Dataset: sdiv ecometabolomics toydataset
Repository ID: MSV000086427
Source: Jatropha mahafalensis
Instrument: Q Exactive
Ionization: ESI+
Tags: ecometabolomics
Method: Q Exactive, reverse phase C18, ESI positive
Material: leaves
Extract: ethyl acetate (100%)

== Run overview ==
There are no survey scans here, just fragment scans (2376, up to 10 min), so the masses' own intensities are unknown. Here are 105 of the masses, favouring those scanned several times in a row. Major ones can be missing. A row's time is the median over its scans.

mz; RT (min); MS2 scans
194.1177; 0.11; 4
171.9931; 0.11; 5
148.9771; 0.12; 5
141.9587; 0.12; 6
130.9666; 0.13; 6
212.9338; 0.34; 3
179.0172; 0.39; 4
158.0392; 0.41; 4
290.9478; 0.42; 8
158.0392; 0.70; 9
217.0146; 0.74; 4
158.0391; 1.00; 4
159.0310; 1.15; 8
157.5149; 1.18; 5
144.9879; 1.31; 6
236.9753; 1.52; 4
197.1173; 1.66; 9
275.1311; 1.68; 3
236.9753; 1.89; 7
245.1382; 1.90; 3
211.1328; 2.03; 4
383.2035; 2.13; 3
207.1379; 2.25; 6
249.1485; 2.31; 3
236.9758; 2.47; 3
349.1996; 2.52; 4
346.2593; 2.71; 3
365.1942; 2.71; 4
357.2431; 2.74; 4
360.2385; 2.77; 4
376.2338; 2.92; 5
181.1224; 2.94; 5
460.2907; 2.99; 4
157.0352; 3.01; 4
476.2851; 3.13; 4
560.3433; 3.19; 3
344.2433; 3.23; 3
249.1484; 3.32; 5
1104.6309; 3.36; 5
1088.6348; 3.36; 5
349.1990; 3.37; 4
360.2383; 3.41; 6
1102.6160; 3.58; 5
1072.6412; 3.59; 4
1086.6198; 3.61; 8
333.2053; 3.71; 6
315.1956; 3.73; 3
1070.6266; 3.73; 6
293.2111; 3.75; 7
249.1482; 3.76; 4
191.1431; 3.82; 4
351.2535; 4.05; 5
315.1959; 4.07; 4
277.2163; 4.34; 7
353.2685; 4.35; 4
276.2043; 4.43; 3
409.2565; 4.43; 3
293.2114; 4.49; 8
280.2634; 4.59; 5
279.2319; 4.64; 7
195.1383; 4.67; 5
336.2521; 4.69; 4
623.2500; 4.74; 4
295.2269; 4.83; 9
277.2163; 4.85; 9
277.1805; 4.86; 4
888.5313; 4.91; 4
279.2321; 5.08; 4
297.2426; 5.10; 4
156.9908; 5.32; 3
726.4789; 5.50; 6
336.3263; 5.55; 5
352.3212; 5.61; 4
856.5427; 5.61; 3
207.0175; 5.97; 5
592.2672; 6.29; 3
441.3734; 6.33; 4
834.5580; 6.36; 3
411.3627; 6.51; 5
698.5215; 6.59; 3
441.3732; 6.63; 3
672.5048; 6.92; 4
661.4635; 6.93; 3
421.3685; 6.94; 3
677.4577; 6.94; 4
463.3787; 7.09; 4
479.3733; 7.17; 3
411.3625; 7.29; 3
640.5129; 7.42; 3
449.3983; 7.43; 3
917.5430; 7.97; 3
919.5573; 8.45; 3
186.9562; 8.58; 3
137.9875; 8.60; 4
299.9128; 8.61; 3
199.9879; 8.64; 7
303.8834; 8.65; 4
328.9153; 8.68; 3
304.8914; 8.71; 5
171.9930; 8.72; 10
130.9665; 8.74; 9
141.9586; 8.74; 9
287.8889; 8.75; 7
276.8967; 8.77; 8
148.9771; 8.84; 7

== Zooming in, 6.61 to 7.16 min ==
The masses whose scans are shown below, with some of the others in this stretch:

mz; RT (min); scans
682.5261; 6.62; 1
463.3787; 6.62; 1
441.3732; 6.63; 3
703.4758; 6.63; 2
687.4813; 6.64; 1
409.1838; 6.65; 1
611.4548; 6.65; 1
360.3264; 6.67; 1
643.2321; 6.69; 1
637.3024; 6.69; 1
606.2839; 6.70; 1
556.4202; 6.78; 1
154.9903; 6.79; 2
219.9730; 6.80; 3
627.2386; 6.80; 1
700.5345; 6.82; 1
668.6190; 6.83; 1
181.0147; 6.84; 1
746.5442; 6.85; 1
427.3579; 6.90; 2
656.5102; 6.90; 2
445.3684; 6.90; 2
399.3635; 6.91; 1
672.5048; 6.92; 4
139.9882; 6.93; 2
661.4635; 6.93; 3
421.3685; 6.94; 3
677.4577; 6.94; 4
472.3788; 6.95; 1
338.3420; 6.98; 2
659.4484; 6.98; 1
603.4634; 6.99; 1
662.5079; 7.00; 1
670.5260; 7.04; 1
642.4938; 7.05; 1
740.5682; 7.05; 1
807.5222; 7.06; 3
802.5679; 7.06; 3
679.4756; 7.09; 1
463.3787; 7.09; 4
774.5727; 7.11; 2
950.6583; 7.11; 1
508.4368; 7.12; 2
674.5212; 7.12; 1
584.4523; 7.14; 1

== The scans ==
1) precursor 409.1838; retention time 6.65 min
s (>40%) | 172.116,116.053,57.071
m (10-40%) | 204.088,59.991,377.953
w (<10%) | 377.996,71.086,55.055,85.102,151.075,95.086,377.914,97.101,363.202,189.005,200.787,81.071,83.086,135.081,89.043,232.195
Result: Fragments with one fitting formula: 85.102 C6H13+, 71.086 C5H11+, 57.071 C4H9+, 55.055 C4H7+. No formula scored well. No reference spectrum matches.

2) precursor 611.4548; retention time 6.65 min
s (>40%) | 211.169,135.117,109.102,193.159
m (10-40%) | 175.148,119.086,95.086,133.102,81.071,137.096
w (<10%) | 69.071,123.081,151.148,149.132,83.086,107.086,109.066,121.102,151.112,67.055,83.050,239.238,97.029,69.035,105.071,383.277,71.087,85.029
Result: Fragments with one fitting formula: 151.148 C11H19+, 149.132 C11H17+, 135.117 C10H15+, 119.086 C9H11+, 109.102 C8H13+, 107.086 C8H11+, 95.086 C7H11+, 83.086 C6H11+, 81.071 C6H9+, 69.071 C5H9+. Tentative formulas, best first: C35H63O8+, score 0.23. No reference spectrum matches.

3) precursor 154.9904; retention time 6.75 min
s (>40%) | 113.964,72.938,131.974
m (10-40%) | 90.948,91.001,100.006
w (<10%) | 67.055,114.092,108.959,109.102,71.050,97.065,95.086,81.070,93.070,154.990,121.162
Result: Likely inorganic or metal-containing ion.

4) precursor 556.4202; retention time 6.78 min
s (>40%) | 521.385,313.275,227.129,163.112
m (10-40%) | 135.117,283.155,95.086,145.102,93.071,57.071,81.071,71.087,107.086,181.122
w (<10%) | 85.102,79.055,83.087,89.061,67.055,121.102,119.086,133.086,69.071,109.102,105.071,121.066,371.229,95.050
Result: Ion C31H58NO7+, likely [M+NH4]+ of C31H54O7; structure open. Class: Glycerolipids.
Peak formulas, by exact mass: 57.071 = C4H9+; 67.055 = C5H7+; 69.071 = C5H9+; 71.087 = C5H11+; 79.055 = C6H7+; 81.071 = C6H9+; 83.087 = C6H11+; 85.102 = C6H13+; 93.071 = C7H9+; 95.050 = C6H7O+; 95.086 = C7H11+; 105.071 = C8H9+; 107.086 = C8H11+; 109.102 = C8H13+; 119.086 = C9H11+; 121.066 = C8H9O+; 135.117 = C10H15+; 145.102 = C11H13+; 163.112 = C11H15O+; 181.122 = C11H17O2+; 227.129 = C12H19O4+; 283.155 = C15H23O5+; 313.275 = C19H37O3+; 521.385 = C31H53O6+ (H2O + NH3 lost)

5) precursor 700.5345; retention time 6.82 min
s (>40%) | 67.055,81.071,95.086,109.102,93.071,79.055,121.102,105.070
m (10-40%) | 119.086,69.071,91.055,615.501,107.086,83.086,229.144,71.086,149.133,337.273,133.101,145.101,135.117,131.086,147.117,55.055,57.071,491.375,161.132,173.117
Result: Tentative formulas, best first: C39H74NO9+, score 0.76. The first would be C39H73NO9 as [M+H]+. Assuming C39H74NO9+: assigned ions: 229.144 C12H21O4+, 173.117 C9H17O3+, 161.132 C12H17+, 149.133 C11H17+, 147.117 C11H15+, 145.101 C11H13+, 135.117 C10H15+, 131.086 C10H11+, 119.086 C9H11+, 109.102 C8H13+, 107.086 C8H11+, 105.070 C8H9+, 95.086 C7H11+, 93.071 C7H9+, 91.055 C7H7+, 83.086 C6H11+, 81.071 C6H9+, 79.055 C6H7+, 71.086 C5H11+, 69.071 C5H9+, 67.055 C5H7+, 57.071 C4H9+, 55.055 C4H7+. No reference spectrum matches.

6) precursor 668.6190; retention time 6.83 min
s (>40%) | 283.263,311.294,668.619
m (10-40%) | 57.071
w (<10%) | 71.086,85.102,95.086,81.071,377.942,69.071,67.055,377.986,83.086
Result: Best ion formula, uncertain: C41H82NO5+.
Peak formulas, by exact mass: 57.071 = C4H9+; 69.071 = C5H9+; 71.086 = C5H11+; 81.071 = C6H9+; 85.102 = C6H13+; 95.086 = C7H11+; 283.263 = C18H35O2+; 311.294 = C20H39O2+; 668.619 = precursor

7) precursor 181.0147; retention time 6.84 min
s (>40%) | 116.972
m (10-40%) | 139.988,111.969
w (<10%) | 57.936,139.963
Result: Likely inorganic or metal-containing ion.

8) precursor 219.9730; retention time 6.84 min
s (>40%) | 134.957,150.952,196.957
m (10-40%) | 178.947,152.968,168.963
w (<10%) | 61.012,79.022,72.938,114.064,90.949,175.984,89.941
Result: Likely inorganic or metal-containing ion.

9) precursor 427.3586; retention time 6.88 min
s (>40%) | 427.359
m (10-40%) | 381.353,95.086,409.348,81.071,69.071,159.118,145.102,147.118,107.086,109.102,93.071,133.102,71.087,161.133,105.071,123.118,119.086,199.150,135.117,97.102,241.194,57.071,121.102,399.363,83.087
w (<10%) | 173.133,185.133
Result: Ion formula C29H47O2+; adduct and structure open.
Peak formulas, by exact mass: 57.071 = C4H9+; 69.071 = C5H9+; 71.087 = C5H11+; 81.071 = C6H9+; 83.087 = C6H11+; 93.071 = C7H9+; 95.086 = C7H11+; 97.102 = C7H13+; 105.071 = C8H9+; 107.086 = C8H11+; 109.102 = C8H13+; 119.086 = C9H11+; 123.118 = C9H15+; 135.117 = C10H15+; 145.102 = C11H13+; 147.118 = C11H15+; 159.118 = C12H15+; 161.133 = C12H17+; 173.133 = C13H17+; 185.133 = C14H17+; 199.150 = C15H19+; 381.353 = C28H45+ (CH2O2 lost); 399.363 = C28H47O+ (CO lost); 409.348 = C29H45O+ (H2O lost); 427.359 = precursor

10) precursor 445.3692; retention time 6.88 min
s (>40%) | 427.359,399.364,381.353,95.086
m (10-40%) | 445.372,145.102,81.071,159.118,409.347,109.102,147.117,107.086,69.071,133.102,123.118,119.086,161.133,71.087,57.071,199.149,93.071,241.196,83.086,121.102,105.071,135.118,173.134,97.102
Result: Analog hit: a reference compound | CC(C)CCCC(C)C1CCC2C3CC4OC45CC(O)CCC5(C)C3CCC12C | [M+H]+ | delta +42.0106 | +C2H2O. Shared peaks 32, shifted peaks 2. Formula C29H48O3, [M+H]+. The scaffold is a hypothesis.
Peak formulas, by exact mass: 69.071 = C5H9+; 71.087 = C5H11+; 81.071 = C6H9+; 83.086 = C6H11+; 93.071 = C7H9+; 95.086 = C7H11+; 97.102 = C7H13+; 105.071 = C8H9+; 107.086 = C8H11+; 109.102 = C8H13+; 119.086 = C9H11+; 123.118 = C9H15+; 135.118 = C10H15+; 145.102 = C11H13+; 147.117 = C11H15+; 159.118 = C12H15+; 161.133 = C12H17+; 173.134 = C13H17+; 199.149 = C15H19+; 241.196 = C18H25+; 409.347 = C29H45O+ (2 H2O lost); 427.359 = C29H47O2+ (H2O lost); 445.372 = precursor

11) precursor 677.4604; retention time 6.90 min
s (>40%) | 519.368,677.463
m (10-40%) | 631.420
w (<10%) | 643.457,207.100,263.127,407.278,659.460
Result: Mass differences fit C2H6O to 631.420. Tentative formulas, best first: C37H66NaO9+, score 0.25. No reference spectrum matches.

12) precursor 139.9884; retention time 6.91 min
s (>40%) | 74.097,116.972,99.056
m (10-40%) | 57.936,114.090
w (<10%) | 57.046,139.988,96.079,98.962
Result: No formula scored well. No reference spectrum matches.

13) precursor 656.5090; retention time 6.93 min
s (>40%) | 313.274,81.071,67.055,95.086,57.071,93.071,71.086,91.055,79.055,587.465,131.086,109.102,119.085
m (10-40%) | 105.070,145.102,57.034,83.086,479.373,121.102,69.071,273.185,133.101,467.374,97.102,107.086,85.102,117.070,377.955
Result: Ion C37H70NO8+, likely [M+NH4]+ of C37H66O8; structure open.
Peak formulas, by exact mass: 57.034 = C3H5O+; 57.071 = C4H9+; 67.055 = C5H7+; 69.071 = C5H9+; 71.086 = C5H11+; 79.055 = C6H7+; 81.071 = C6H9+; 83.086 = C6H11+; 85.102 = C6H13+; 91.055 = C7H7+; 93.071 = C7H9+; 95.086 = C7H11+; 97.102 = C7H13+; 105.070 = C8H9+; 107.086 = C8H11+; 109.102 = C8H13+; 117.070 = C9H9+; 119.085 = C9H11+; 131.086 = C10H11+; 145.102 = C11H13+; 273.185 = C18H25O2+; 313.274 = C19H37O3+; 467.374 = C28H51O5+ (C9H19NO3 lost); 479.373 = C29H51O5+ (C8H19NO3 lost)

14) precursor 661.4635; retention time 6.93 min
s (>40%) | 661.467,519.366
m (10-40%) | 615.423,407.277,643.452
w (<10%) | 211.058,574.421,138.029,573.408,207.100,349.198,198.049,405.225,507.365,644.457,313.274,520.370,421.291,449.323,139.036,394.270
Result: Elutes with scan 13, and the two masses fit one molecule, C37H66O8, as [M+NH4]+ there and [M+Na]+ here. So this ion is probably C37H66NaO8+.
Structure candidates for C37H66O8 [M+Na]+, most likely first: CCCCCCCCCCCCCCCC(=O)OCC(O)COC(=O)CC=CCC1C(O)CC(O)C1C=CC(O)CCCCC (9%); Bullatalicin, CCCCCCCCCCC(O)C1CCC(C(O)CCC(O)C2CCC(CCCCCCCC(O)CC3=CC(C)OC3=O)O2)O1 (7%); CCCCCCCCCCCCCCCC(=O)OC(CO)COC(=O)CC=CCC1C(O)CC(O)C1C=CC(O)CCCCC (5%); not listed (79%)
Peak formulas, by exact mass: 207.100 = C10H16NaO3+; 211.058 = C8H12NaO5+; 407.277 = C22H40NaO5+; 519.366 = C29H52NaO6+ (C8H14O2 lost); 615.423 = C35H60NaO7+ (C2H6O lost); 661.467 = precursor

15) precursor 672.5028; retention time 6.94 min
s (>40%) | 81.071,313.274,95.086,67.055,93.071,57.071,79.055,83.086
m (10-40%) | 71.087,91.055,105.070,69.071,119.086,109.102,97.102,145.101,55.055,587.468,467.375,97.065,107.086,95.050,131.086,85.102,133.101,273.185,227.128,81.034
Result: Best ion formula, uncertain: C37H70NO9+.
Peak formulas, by exact mass: 55.055 = C4H7+; 57.071 = C4H9+; 67.055 = C5H7+; 69.071 = C5H9+; 71.087 = C5H11+; 79.055 = C6H7+; 81.034 = C5H5O+; 81.071 = C6H9+; 83.086 = C6H11+; 85.102 = C6H13+; 91.055 = C7H7+; 93.071 = C7H9+; 95.050 = C6H7O+; 95.086 = C7H11+; 97.065 = C6H9O+; 97.102 = C7H13+; 105.070 = C8H9+; 107.086 = C8H11+; 109.102 = C8H13+; 119.086 = C9H11+; 131.086 = C10H11+; 145.101 = C11H13+; 227.128 = C12H19O4+; 273.185 = C18H25O2+; 313.274 = C19H37O3+; 467.375 = C28H51O5+

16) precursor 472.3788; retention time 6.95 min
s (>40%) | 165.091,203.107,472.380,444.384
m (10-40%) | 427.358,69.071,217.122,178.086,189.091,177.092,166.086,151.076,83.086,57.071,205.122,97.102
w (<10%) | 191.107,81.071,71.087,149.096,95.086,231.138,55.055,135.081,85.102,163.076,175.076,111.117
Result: Best ion formula, uncertain: C30H50NO3+.
Peak formulas, by exact mass: 55.055 = C4H7+; 57.071 = C4H9+; 69.071 = C5H9+; 71.087 = C5H11+; 81.071 = C6H9+; 83.086 = C6H11+; 85.102 = C6H13+; 95.086 = C7H11+; 97.102 = C7H13+; 111.117 = C8H15+; 135.081 = C9H11O+; 149.096 = C10H13O+; 151.076 = C9H11O2+; 163.076 = C10H11O2+; 165.091 = C10H13O2+; 166.086 = C9H12NO2+; 175.076 = C11H11O2+; 177.092 = C11H13O2+; 178.086 = C10H12NO2+; 189.091 = C12H13O2+; 191.107 = C12H15O2+; 203.107 = C13H15O2+; 205.122 = C13H17O2+; 217.122 = C14H17O2+; 231.138 = C15H19O2+; 427.358 = C29H47O2+ (CH3NO lost); 444.384 = C29H50NO2+ (CO lost); 472.380 = precursor

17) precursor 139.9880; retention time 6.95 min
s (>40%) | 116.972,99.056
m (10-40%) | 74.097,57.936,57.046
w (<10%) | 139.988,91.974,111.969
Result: No formula scored well. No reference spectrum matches.

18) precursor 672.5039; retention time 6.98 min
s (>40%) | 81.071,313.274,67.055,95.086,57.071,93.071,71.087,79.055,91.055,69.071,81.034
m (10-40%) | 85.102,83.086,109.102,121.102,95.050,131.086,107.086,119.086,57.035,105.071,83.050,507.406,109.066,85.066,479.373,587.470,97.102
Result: Best ion formula, uncertain: C37H70NO9+.
Peak formulas, by exact mass: 57.035 = C3H5O+; 57.071 = C4H9+; 67.055 = C5H7+; 69.071 = C5H9+; 71.087 = C5H11+; 79.055 = C6H7+; 81.034 = C5H5O+; 81.071 = C6H9+; 83.050 = C5H7O+; 83.086 = C6H11+; 85.066 = C5H9O+; 85.102 = C6H13+; 91.055 = C7H7+; 93.071 = C7H9+; 95.050 = C6H7O+; 95.086 = C7H11+; 97.102 = C7H13+; 105.071 = C8H9+; 107.086 = C8H11+; 109.066 = C7H9O+; 109.102 = C8H13+; 119.086 = C9H11+; 131.086 = C10H11+; 313.274 = C19H37O3+; 479.373 = C29H51O5+ (C8H19NO4 lost); 507.406 = C31H55O5+ (C6H15NO4 lost)

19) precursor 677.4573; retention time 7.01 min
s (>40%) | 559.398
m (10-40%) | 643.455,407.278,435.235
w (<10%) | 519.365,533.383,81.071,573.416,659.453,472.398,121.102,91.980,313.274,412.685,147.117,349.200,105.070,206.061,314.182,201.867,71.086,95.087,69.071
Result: Fragments with one fitting formula: 147.117 C11H15+, 105.070 C8H9+, 81.071 C6H9+. Tentative formulas, best first: C34H65N2O11+, score 0.11. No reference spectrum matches.

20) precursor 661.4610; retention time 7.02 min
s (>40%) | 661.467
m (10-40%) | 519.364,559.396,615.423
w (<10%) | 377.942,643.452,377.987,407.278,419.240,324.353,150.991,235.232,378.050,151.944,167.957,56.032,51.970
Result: Appears at about the same time as scan 13, and the two masses fit one molecule, C37H66O8, as [M+NH4]+ there and [M+Na]+ here. The ion is then C37H66NaO8+.

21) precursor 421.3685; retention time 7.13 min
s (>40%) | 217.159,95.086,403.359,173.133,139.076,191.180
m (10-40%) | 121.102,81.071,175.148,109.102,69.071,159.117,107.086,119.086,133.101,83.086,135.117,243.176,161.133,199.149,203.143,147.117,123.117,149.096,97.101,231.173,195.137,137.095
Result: Ion formula C27H49O3+; adduct and structure open.
Peak formulas, by exact mass: 69.071 = C5H9+; 81.071 = C6H9+; 83.086 = C6H11+; 95.086 = C7H11+; 97.101 = C7H13+; 107.086 = C8H11+; 109.102 = C8H13+; 119.086 = C9H11+; 123.117 = C9H15+; 135.117 = C10H15+; 139.076 = C8H11O2+; 147.117 = C11H15+; 149.096 = C10H13O+; 159.117 = C12H15+; 161.133 = C12H17+; 173.133 = C13H17+; 175.148 = C13H19+; 191.180 = C14H23+; 199.149 = C15H19+; 203.143 = C14H19O+; 217.159 = C15H21O+; 403.359 = C27H47O2+ (H2O lost)

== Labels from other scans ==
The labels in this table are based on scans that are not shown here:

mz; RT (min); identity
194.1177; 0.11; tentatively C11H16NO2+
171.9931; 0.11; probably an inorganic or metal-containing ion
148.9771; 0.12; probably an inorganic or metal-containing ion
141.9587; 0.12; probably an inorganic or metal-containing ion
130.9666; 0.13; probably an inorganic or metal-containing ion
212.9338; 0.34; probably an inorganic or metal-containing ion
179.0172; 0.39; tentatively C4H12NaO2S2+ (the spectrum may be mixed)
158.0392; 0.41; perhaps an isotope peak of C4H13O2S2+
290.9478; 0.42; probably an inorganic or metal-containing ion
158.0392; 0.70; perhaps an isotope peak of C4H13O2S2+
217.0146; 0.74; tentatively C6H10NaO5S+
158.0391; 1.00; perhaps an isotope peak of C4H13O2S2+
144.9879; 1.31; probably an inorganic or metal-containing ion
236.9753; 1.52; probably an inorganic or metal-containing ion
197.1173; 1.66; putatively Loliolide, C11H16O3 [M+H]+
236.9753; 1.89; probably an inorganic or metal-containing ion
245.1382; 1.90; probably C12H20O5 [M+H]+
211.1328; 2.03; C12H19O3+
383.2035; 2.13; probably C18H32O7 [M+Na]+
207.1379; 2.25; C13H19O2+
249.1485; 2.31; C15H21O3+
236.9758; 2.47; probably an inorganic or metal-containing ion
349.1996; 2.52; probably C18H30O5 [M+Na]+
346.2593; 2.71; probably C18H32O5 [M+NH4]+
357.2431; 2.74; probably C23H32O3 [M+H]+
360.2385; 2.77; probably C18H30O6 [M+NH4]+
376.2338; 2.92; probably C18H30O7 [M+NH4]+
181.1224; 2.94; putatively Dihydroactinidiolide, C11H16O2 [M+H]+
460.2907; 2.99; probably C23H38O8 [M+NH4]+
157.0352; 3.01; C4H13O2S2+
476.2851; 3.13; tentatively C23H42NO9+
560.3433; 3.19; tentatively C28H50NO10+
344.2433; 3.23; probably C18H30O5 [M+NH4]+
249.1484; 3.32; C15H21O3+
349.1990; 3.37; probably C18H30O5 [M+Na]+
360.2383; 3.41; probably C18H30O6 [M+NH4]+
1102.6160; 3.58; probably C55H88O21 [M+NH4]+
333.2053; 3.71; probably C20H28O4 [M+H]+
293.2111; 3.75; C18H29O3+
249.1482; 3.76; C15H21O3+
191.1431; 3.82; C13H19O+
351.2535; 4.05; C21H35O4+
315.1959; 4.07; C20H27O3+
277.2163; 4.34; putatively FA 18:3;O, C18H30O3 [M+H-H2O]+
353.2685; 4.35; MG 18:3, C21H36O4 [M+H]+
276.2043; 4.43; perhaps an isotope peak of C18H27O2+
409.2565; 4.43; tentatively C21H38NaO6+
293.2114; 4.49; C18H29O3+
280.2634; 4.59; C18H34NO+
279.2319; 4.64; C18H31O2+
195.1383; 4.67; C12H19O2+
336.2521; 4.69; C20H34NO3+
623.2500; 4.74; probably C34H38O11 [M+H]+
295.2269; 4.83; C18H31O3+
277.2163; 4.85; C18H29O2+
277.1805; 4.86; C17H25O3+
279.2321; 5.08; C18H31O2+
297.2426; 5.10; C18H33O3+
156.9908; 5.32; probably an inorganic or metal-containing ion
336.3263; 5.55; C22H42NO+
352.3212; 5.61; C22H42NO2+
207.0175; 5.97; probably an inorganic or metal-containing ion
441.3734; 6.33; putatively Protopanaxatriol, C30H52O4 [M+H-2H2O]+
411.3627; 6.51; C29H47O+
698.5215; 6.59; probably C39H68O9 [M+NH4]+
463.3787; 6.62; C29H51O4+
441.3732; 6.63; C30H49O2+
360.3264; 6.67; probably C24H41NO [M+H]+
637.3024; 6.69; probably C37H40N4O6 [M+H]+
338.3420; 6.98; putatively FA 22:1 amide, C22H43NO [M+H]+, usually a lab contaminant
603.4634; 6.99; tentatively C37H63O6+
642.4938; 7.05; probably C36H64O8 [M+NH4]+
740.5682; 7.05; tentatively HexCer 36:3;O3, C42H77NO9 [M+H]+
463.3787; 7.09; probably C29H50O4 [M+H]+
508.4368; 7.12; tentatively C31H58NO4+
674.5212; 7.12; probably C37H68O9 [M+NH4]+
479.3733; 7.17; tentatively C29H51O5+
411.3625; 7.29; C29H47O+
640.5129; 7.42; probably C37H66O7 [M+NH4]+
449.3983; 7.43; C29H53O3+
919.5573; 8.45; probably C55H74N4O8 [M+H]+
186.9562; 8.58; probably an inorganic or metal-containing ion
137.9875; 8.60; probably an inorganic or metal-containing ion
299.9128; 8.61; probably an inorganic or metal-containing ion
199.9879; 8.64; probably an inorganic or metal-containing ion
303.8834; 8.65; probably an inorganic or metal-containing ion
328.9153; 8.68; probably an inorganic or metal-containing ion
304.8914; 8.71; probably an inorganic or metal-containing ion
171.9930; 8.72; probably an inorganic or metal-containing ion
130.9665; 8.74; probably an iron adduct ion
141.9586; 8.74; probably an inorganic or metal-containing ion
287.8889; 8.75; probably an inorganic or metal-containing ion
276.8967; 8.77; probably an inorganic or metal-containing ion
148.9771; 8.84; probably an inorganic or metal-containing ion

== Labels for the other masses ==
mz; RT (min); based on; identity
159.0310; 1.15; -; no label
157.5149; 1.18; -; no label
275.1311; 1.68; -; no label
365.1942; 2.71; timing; probably [M+Na]+ of the molecule that gives 360.2385 (C18H30O6)
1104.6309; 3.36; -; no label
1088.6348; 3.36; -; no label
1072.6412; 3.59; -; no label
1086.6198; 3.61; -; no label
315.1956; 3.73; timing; probably [M+H-H2O]+ of the molecule that gives 333.2053 (C20H28O4)
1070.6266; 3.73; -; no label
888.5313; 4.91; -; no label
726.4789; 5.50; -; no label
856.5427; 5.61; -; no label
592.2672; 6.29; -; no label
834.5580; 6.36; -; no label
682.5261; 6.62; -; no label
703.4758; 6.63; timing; probably [M+Na]+ of the molecule that gives 698.5215 (C39H68O9)
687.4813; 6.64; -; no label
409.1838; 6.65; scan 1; no label
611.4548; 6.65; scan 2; no label
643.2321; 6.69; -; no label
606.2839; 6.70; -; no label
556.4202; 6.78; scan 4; probably C31H54O7 [M+NH4]+
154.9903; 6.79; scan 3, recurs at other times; probably an inorganic or metal-containing ion (perhaps background, or a peak's tail)
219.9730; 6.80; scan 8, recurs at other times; probably an inorganic or metal-containing ion (perhaps background, or a peak's tail)
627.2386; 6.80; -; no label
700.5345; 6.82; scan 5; no label
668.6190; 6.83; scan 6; tentatively C41H82NO5+
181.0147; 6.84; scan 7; probably an inorganic or metal-containing ion
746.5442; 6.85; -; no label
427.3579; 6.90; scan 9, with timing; probably [M+H-H2O]+ of the molecule that gives 445.3684 (C29H48O3)
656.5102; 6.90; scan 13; probably C37H66O8 [M+NH4]+
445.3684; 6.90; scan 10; probably C29H48O3 [M+H]+
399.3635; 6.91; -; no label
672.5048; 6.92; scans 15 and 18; tentatively C37H70NO9+
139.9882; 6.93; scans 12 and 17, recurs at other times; no label (perhaps background, or a peak's tail)
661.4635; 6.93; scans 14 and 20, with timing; probably [M+Na]+ of the molecule that gives 656.5102 (C37H66O8)
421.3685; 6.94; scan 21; C27H49O3+
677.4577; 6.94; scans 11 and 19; no label
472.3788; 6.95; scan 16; tentatively C30H50NO3+
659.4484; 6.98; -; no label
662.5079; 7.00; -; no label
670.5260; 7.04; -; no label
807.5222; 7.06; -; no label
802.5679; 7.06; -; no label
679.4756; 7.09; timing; probably [M+Na]+ of the molecule that gives 674.5212 (C37H68O9)
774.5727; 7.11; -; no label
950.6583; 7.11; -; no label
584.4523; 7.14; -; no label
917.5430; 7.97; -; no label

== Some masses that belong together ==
- At 2.77 min, 2 masses probably come from one molecule, C18H30O6: 360.2385 [M+NH4]+ and 365.1942 [M+Na]+.
- At 3.71 min, 2 masses probably come from one molecule, C20H28O4: 333.2053 [M+H]+ and 315.1956 [M+H-H2O]+.
- At 6.59 min, 2 masses probably come from one molecule, C39H68O9: 698.5215 [M+NH4]+ and 703.4758 [M+Na]+.
- At 6.90 min, 2 masses probably come from one molecule, C37H66O8: 656.5102 [M+NH4]+ and 661.4635 [M+Na]+.
- At 6.90 min, 2 masses probably come from one molecule, C29H48O3: 445.3684 [M+H]+ and 427.3579 [M+H-H2O]+.
- At 7.12 min, 2 masses probably come from one molecule, C37H68O9: 674.5212 [M+NH4]+ and 679.4756 [M+Na]+.